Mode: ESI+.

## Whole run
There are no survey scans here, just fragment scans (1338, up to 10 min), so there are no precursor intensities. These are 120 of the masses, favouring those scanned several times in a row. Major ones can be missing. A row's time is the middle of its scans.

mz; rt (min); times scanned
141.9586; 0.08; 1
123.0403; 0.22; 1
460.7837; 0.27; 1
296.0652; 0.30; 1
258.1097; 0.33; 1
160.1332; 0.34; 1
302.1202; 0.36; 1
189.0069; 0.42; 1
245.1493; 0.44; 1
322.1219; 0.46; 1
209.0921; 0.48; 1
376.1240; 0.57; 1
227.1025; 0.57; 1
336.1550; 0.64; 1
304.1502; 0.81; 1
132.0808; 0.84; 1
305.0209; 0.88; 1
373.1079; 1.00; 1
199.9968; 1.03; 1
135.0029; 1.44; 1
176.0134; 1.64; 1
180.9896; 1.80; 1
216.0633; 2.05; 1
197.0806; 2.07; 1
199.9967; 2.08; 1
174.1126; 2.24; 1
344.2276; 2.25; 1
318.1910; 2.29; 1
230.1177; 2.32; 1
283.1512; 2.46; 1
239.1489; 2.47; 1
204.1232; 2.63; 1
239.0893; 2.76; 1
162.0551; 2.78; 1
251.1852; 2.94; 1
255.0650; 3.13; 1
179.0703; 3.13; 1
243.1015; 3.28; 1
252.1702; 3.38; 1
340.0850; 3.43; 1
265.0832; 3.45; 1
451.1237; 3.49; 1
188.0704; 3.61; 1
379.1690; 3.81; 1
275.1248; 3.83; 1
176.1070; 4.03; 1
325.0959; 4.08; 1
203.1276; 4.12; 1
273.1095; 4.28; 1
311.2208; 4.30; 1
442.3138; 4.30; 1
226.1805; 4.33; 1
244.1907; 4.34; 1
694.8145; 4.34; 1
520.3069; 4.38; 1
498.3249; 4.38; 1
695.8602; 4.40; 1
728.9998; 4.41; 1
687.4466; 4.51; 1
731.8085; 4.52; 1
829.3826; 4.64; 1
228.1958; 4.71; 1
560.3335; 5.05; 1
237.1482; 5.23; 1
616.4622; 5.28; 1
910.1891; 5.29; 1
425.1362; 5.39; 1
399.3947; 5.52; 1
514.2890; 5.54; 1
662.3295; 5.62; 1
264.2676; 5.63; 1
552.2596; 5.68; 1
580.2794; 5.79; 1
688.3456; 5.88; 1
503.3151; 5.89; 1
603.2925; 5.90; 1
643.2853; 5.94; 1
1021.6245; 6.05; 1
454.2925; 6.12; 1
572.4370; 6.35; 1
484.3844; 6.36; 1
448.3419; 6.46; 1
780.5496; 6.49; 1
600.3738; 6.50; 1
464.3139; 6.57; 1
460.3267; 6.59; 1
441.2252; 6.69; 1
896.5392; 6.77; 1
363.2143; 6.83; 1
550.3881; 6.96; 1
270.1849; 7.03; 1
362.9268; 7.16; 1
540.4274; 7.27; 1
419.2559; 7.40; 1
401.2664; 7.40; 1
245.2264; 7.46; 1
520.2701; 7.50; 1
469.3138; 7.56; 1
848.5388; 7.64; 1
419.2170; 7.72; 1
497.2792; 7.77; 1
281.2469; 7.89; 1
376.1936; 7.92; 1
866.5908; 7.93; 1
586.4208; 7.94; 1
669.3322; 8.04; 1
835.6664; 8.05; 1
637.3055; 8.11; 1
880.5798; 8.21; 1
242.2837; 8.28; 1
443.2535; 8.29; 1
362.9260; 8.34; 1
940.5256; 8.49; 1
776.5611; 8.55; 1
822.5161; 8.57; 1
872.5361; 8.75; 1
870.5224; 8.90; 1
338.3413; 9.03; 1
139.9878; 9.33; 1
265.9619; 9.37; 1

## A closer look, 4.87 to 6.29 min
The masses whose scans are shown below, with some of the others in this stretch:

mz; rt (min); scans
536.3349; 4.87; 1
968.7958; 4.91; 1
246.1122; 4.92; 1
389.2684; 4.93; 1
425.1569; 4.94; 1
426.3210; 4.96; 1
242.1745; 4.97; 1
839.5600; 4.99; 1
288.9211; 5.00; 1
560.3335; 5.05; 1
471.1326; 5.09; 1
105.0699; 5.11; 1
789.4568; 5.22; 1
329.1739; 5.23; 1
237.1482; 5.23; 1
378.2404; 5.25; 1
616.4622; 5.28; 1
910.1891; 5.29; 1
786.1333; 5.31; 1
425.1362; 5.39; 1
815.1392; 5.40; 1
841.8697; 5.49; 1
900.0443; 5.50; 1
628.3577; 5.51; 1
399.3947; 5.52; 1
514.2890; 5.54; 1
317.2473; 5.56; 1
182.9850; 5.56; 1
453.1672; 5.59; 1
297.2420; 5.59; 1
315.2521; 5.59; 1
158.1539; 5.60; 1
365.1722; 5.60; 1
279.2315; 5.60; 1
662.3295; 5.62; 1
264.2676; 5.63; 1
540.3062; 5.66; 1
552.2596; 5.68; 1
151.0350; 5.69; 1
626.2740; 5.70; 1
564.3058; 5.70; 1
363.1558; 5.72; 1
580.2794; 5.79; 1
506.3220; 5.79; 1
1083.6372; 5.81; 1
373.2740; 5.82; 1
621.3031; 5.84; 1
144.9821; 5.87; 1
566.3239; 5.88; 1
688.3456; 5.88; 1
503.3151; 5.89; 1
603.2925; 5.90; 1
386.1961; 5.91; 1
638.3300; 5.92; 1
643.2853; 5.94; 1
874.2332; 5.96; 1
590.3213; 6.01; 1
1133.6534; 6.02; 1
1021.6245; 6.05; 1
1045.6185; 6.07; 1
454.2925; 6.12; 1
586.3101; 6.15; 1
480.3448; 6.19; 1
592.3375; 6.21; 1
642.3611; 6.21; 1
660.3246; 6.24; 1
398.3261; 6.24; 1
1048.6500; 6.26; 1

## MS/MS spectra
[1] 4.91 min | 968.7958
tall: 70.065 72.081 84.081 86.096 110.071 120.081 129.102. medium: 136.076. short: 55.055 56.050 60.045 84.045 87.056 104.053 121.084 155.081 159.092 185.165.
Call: By mass alone: 136.076 C8H10NO+, 129.102 C6H13N2O+, 120.081 C8H10N+, 110.071 C5H8N3+, 87.056 C3H7N2O+, 86.096 C5H12N+, 84.081 C5H10N+, 84.045 C4H6NO+, 72.081 C4H10N+, 70.065 C4H8N+, 60.045 C2H6NO+, 56.050 C3H6N+, 55.055 C4H7+. Possible markers: 136.076 (tyrosine immonium), 120.081 (phenylalanine immonium), 110.071 (histidine immonium).

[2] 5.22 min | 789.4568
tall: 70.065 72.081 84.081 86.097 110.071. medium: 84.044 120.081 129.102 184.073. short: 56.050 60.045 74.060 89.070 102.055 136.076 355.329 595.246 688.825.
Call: By mass alone: 136.076 C8H10NO+, 129.102 C6H13N2O+, 120.081 C8H10N+, 110.071 C5H8N3+, 86.097 C5H12N+, 84.081 C5H10N+, 84.044 C4H6NO+, 74.060 C3H8NO+, 72.081 C4H10N+, 70.065 C4H8N+, 56.050 C3H6N+. Possible markers: 120.081 (phenylalanine immonium), 110.071 (histidine immonium), 84.081 (lysine or pipecolate immonium).

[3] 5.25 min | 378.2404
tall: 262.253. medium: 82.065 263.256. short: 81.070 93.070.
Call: Ion formula C18H37NO5P+; adduct and structure open.

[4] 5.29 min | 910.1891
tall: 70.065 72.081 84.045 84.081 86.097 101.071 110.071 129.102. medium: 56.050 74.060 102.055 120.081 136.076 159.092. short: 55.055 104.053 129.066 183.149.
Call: By mass alone: 159.092 C10H11N2+, 136.076 C8H10NO+, 129.102 C6H13N2O+, 129.066 C5H9N2O2+, 120.081 C8H10N+, 110.071 C5H8N3+, 102.055 C4H8NO2+, 101.071 C4H9N2O+, 86.097 C5H12N+, 84.081 C5H10N+, 84.045 C4H6NO+, 74.060 C3H8NO+, 72.081 C4H10N+, 70.065 C4H8N+, 56.050 C3H6N+, 55.055 C4H7+. Possible markers: 136.076 (tyrosine immonium), 120.081 (phenylalanine immonium), 110.071 (histidine immonium).

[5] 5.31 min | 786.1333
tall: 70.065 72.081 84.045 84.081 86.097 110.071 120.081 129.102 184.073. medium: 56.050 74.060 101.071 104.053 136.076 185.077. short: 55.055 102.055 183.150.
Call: By mass alone: 136.076 C8H10NO+, 129.102 C6H13N2O+, 120.081 C8H10N+, 110.071 C5H8N3+, 102.055 C4H8NO2+, 101.071 C4H9N2O+, 86.097 C5H12N+, 84.081 C5H10N+, 84.045 C4H6NO+, 74.060 C3H8NO+, 72.081 C4H10N+, 70.065 C4H8N+, 56.050 C3H6N+, 55.055 C4H7+. Possible markers: 120.081 (phenylalanine immonium), 110.071 (histidine immonium), 84.081 (lysine or pipecolate immonium).

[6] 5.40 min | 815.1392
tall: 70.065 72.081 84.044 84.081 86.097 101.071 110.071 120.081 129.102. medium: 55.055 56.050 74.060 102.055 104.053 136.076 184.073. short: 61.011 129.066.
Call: By mass alone: 136.076 C8H10NO+, 129.102 C6H13N2O+, 129.066 C5H9N2O2+, 120.081 C8H10N+, 110.071 C5H8N3+, 102.055 C4H8NO2+, 101.071 C4H9N2O+, 86.097 C5H12N+, 84.081 C5H10N+, 84.044 C4H6NO+, 74.060 C3H8NO+, 72.081 C4H10N+, 70.065 C4H8N+, 56.050 C3H6N+, 55.055 C4H7+. Possible markers: 120.081 (phenylalanine immonium), 110.071 (histidine immonium), 84.081 (lysine or pipecolate immonium).

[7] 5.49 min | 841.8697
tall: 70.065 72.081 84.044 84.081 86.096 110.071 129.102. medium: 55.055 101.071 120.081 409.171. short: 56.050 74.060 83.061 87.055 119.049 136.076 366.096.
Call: By mass alone: 136.076 C8H10NO+, 129.102 C6H13N2O+, 120.081 C8H10N+, 110.071 C5H8N3+, 101.071 C4H9N2O+, 87.055 C3H7N2O+, 86.096 C5H12N+, 84.081 C5H10N+, 84.044 C4H6NO+, 83.061 C4H7N2+, 74.060 C3H8NO+, 72.081 C4H10N+, 70.065 C4H8N+, 56.050 C3H6N+, 55.055 C4H7+. Possible markers: 120.081 (phenylalanine immonium), 110.071 (histidine immonium), 86.096 (leucine or isoleucine immonium).

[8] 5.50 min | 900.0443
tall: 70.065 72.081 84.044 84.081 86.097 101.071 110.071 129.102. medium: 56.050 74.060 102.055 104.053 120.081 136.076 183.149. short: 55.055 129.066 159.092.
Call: By mass alone: 159.092 C10H11N2+, 136.076 C8H10NO+, 129.102 C6H13N2O+, 129.066 C5H9N2O2+, 120.081 C8H10N+, 110.071 C5H8N3+, 102.055 C4H8NO2+, 101.071 C4H9N2O+, 86.097 C5H12N+, 84.081 C5H10N+, 84.044 C4H6NO+, 74.060 C3H8NO+, 72.081 C4H10N+, 70.065 C4H8N+, 56.050 C3H6N+, 55.055 C4H7+. Possible markers: 120.081 (phenylalanine immonium), 110.071 (histidine immonium), 86.097 (leucine or isoleucine immonium).

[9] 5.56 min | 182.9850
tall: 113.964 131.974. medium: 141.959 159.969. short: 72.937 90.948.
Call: Reads as inorganic or metal-containing ion. Confidence 0.80.

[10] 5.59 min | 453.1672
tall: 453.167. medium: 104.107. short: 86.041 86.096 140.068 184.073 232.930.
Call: By mass alone: 104.107 C5H14NO+, 86.096 C5H12N+. Possible markers: 104.107 (choline).

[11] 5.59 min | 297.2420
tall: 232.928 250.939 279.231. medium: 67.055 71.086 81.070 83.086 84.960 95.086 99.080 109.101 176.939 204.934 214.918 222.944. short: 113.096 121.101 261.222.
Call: Ion formula C18H33O3+; adduct and structure open. Some main peaks are unassigned, so the spectrum may be mixed.

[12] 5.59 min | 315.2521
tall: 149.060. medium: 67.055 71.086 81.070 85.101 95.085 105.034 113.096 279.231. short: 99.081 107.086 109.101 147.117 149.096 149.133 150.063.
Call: Tentative composition C18H35O4+.

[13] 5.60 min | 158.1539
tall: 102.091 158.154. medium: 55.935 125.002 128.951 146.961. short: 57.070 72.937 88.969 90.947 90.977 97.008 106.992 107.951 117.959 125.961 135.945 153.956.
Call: C9H20NO+; most likely C9H19NO as [M+H]+. No structure assigned.

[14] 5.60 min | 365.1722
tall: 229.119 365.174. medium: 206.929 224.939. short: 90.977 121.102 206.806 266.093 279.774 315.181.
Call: Tentative composition C21H26NaO4+. A better scan would help confirm this.

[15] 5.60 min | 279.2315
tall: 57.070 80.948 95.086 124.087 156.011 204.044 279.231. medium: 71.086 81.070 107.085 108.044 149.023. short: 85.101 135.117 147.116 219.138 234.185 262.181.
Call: Ion formula C18H31O2+; adduct and structure open. A better scan would help confirm this.

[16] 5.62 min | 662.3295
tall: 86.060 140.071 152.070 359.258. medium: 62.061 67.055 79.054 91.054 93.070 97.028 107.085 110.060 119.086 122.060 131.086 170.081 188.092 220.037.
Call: Tentative composition C31H53NO12P+. Confidence 0.66.
Candidates for C31H52NO12P [M+H]+, with the chance of each: CCC=CCC=CCC=CCC=CCC=CCCCC(=O)OC(CO)COP(=O)(O)OCCNCC1(O)OCC(O)C(O)C1O (in silico) (9%) | CCC=CCC=CCC=CCC=CCC=CCCCC(=O)OCC(O)COP(=O)(O)OCCNCC1(O)OCC(O)C(O)C1O (in silico) (6%) | none of these (85%)
Fragment ions: m/z 359.258 C23H35O3+ | m/z 220.037 C7H11NO5P+ | m/z 188.092 C8H14NO4+ | m/z 170.081 C8H12NO3+ | m/z 152.070 C8H10NO2+ | m/z 140.071 C7H10NO2+ | m/z 131.086 C10H11+ | m/z 122.060 C7H8NO+ | m/z 119.086 C9H11+ | m/z 110.060 C6H8NO+ | m/z 107.085 C8H11+ | m/z 97.028 C5H5O2+ | m/z 93.070 C7H9+ | m/z 91.054 C7H7+ | m/z 86.060 C4H8NO+ | m/z 79.054 C6H7+ | m/z 67.055 C5H7+ | m/z 62.061 C2H8NO+

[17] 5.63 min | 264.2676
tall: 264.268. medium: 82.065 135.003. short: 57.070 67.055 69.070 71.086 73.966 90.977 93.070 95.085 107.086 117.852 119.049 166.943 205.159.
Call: Tentative composition C18H34N+. Confidence 0.76.
Fragment ions: m/z 264.268 C18H34N+ precursor | m/z 107.086 C8H11+ | m/z 95.085 C7H11+ | m/z 93.070 C7H9+ | m/z 82.065 C5H8N+ | m/z 71.086 C5H11+ | m/z 69.070 C5H9+ | m/z 67.055 C5H7+ | m/z 57.070 C4H9+

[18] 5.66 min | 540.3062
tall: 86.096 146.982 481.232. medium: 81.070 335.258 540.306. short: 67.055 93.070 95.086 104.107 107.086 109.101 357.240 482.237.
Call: A weak lead: LPC 18:3, C26H48NO7P, [M+Na]+. Confidence 0.64.
Fragment ions: m/z 540.306 C26H48NNaO7P+ precursor | m/z 481.232 C23H39NaO7P+ (C3H9N lost) | m/z 335.258 C21H35O3+ | m/z 146.982 C2H5NaO4P+ | m/z 109.101 C8H13+ | m/z 107.086 C8H11+ | m/z 104.107 C5H14NO+ | m/z 95.086 C7H11+ | m/z 93.070 C7H9+ | m/z 86.096 C5H12N+ | m/z 81.070 C6H9+ | m/z 67.055 C5H7+

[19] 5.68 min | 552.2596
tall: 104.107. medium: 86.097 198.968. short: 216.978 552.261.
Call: By mass alone: 104.107 C5H14NO+, 86.097 C5H12N+. Possible markers: 104.107 (choline). Formula candidates: C26H43NNaO8S+ 0.29.

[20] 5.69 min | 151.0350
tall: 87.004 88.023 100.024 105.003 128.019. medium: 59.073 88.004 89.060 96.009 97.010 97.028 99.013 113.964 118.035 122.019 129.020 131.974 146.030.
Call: Likely magnesium adduct ion: MgC5H7N2O2+. Confidence 0.64.

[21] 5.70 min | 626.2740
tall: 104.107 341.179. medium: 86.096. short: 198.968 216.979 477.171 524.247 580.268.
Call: By mass alone: 104.107 C5H14NO+, 86.096 C5H12N+. Possible markers: 104.107 (choline), 86.096 (leucine or isoleucine immonium).

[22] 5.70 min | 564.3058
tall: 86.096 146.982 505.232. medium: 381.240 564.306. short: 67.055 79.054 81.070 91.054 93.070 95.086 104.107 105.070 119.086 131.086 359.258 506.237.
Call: Probably LPC 20:5, C28H48NO7P, as [M+Na]+. Confidence 0.81.
Fragment ions: m/z 564.306 C28H48NNaO7P+ precursor | m/z 505.232 C25H39NaO7P+ (C3H9N lost) | m/z 359.258 C23H35O3+ | m/z 146.982 C2H5NaO4P+ | m/z 131.086 C10H11+ | m/z 119.086 C9H11+ | m/z 105.070 C8H9+ | m/z 104.107 C5H14NO+ | m/z 95.086 C7H11+ | m/z 93.070 C7H9+ | m/z 91.054 C7H7+ | m/z 86.096 C5H12N+ | m/z 81.070 C6H9+ | m/z 79.054 C6H7+ | m/z 67.055 C5H7+

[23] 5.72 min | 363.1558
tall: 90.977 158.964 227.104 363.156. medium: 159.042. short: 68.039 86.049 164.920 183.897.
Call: Tentative composition C21H24NaO4+. A better scan would help confirm this.

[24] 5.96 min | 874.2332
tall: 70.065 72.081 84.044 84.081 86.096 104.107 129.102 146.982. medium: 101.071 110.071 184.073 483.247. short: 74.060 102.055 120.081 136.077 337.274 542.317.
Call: By mass alone: 129.102 C6H13N2O+, 120.081 C8H10N+, 110.071 C5H8N3+, 104.107 C5H14NO+, 102.055 C4H8NO2+, 101.071 C4H9N2O+, 86.096 C5H12N+, 84.081 C5H10N+, 84.044 C4H6NO+, 74.060 C3H8NO+, 72.081 C4H10N+, 70.065 C4H8N+. Possible markers: 110.071 (histidine immonium), 104.107 (choline), 84.081 (lysine or pipecolate immonium).

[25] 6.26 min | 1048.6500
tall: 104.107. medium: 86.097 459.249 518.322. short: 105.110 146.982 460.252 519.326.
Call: By mass alone: 104.107 C5H14NO+, 86.097 C5H12N+. Possible markers: 104.107 (choline).

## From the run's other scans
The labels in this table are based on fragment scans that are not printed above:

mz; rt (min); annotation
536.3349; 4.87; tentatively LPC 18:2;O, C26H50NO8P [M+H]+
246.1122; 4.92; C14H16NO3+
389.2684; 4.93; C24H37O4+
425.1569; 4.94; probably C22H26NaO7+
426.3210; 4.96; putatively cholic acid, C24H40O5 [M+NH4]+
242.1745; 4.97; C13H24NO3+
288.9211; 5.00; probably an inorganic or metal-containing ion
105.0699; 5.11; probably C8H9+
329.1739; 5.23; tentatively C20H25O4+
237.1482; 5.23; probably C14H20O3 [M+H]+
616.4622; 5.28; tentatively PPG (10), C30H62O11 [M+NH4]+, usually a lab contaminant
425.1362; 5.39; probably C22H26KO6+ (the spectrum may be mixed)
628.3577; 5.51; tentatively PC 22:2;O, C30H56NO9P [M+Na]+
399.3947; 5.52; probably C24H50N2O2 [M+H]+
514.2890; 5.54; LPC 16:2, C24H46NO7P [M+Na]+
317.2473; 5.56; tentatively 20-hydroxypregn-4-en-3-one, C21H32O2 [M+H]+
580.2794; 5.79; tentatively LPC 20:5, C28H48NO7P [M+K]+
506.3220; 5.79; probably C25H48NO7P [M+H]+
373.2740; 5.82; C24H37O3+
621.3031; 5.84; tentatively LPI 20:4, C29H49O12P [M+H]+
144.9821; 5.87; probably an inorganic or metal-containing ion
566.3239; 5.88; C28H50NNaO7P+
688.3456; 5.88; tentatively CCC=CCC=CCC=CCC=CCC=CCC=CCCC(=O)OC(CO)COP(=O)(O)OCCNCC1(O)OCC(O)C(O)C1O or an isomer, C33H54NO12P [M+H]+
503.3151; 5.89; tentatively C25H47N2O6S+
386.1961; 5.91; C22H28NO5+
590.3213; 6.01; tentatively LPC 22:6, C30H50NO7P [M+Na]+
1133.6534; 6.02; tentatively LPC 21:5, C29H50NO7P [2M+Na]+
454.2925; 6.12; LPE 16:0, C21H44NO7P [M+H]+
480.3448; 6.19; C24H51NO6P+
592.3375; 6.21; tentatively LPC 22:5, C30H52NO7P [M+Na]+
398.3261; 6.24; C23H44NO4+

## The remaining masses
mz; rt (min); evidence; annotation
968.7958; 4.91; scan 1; unlabelled
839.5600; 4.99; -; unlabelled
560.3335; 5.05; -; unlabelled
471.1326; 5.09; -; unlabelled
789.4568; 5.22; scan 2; unlabelled
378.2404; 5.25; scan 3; probably C18H37NO5P+
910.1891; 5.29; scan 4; unlabelled
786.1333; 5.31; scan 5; unlabelled
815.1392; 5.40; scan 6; unlabelled
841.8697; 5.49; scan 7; unlabelled
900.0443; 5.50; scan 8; unlabelled
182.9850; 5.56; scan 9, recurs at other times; probably an inorganic or metal-containing ion (perhaps background, or a peak's tail)
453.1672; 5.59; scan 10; unlabelled
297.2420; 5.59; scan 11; probably C18H33O3+ (the spectrum may be mixed)
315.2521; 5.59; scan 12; tentatively C18H35O4+
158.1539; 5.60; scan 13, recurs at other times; probably C9H19NO [M+H]+ (perhaps background, or a peak's tail)
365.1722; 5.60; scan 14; tentatively C21H26NaO4+
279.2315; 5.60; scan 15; probably C18H31O2+
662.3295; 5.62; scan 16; tentatively C31H53NO12P+
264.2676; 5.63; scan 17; tentatively C18H34N+
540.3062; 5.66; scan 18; tentatively LPC 18:3, C26H48NO7P [M+Na]+
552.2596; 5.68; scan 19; unlabelled
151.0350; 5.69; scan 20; probably a magnesium adduct ion
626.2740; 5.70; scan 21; unlabelled
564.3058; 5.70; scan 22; likely LPC 20:5, C28H48NO7P [M+Na]+
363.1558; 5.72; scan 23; tentatively C21H24NaO4+
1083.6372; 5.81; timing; probably [2M+H]+ of the molecule that gives 580.2794 (tentatively LPC 20:5)
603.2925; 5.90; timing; probably [M+H-H2O]+ of the molecule that gives 621.3031 (tentatively LPI 20:4)
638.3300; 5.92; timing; probably [M+NH4]+ of the molecule that gives 621.3031 (tentatively LPI 20:4)
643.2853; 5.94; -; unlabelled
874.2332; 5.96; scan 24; unlabelled
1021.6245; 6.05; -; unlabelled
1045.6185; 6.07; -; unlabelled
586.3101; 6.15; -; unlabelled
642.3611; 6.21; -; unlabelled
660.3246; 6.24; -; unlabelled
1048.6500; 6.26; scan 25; unlabelled

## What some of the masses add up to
- At 5.79 min, 2 masses probably come from one molecule, tentatively LPC 20:5 (C28H48NO7P): 580.2794 [M+K]+ and 1083.6372 [2M+H]+.
- At 5.84 min, 3 masses probably come from one molecule, tentatively LPI 20:4 (C29H49O12P): 621.3031 [M+H]+, 638.3300 [M+NH4]+ and 603.2925 [M+H-H2O]+.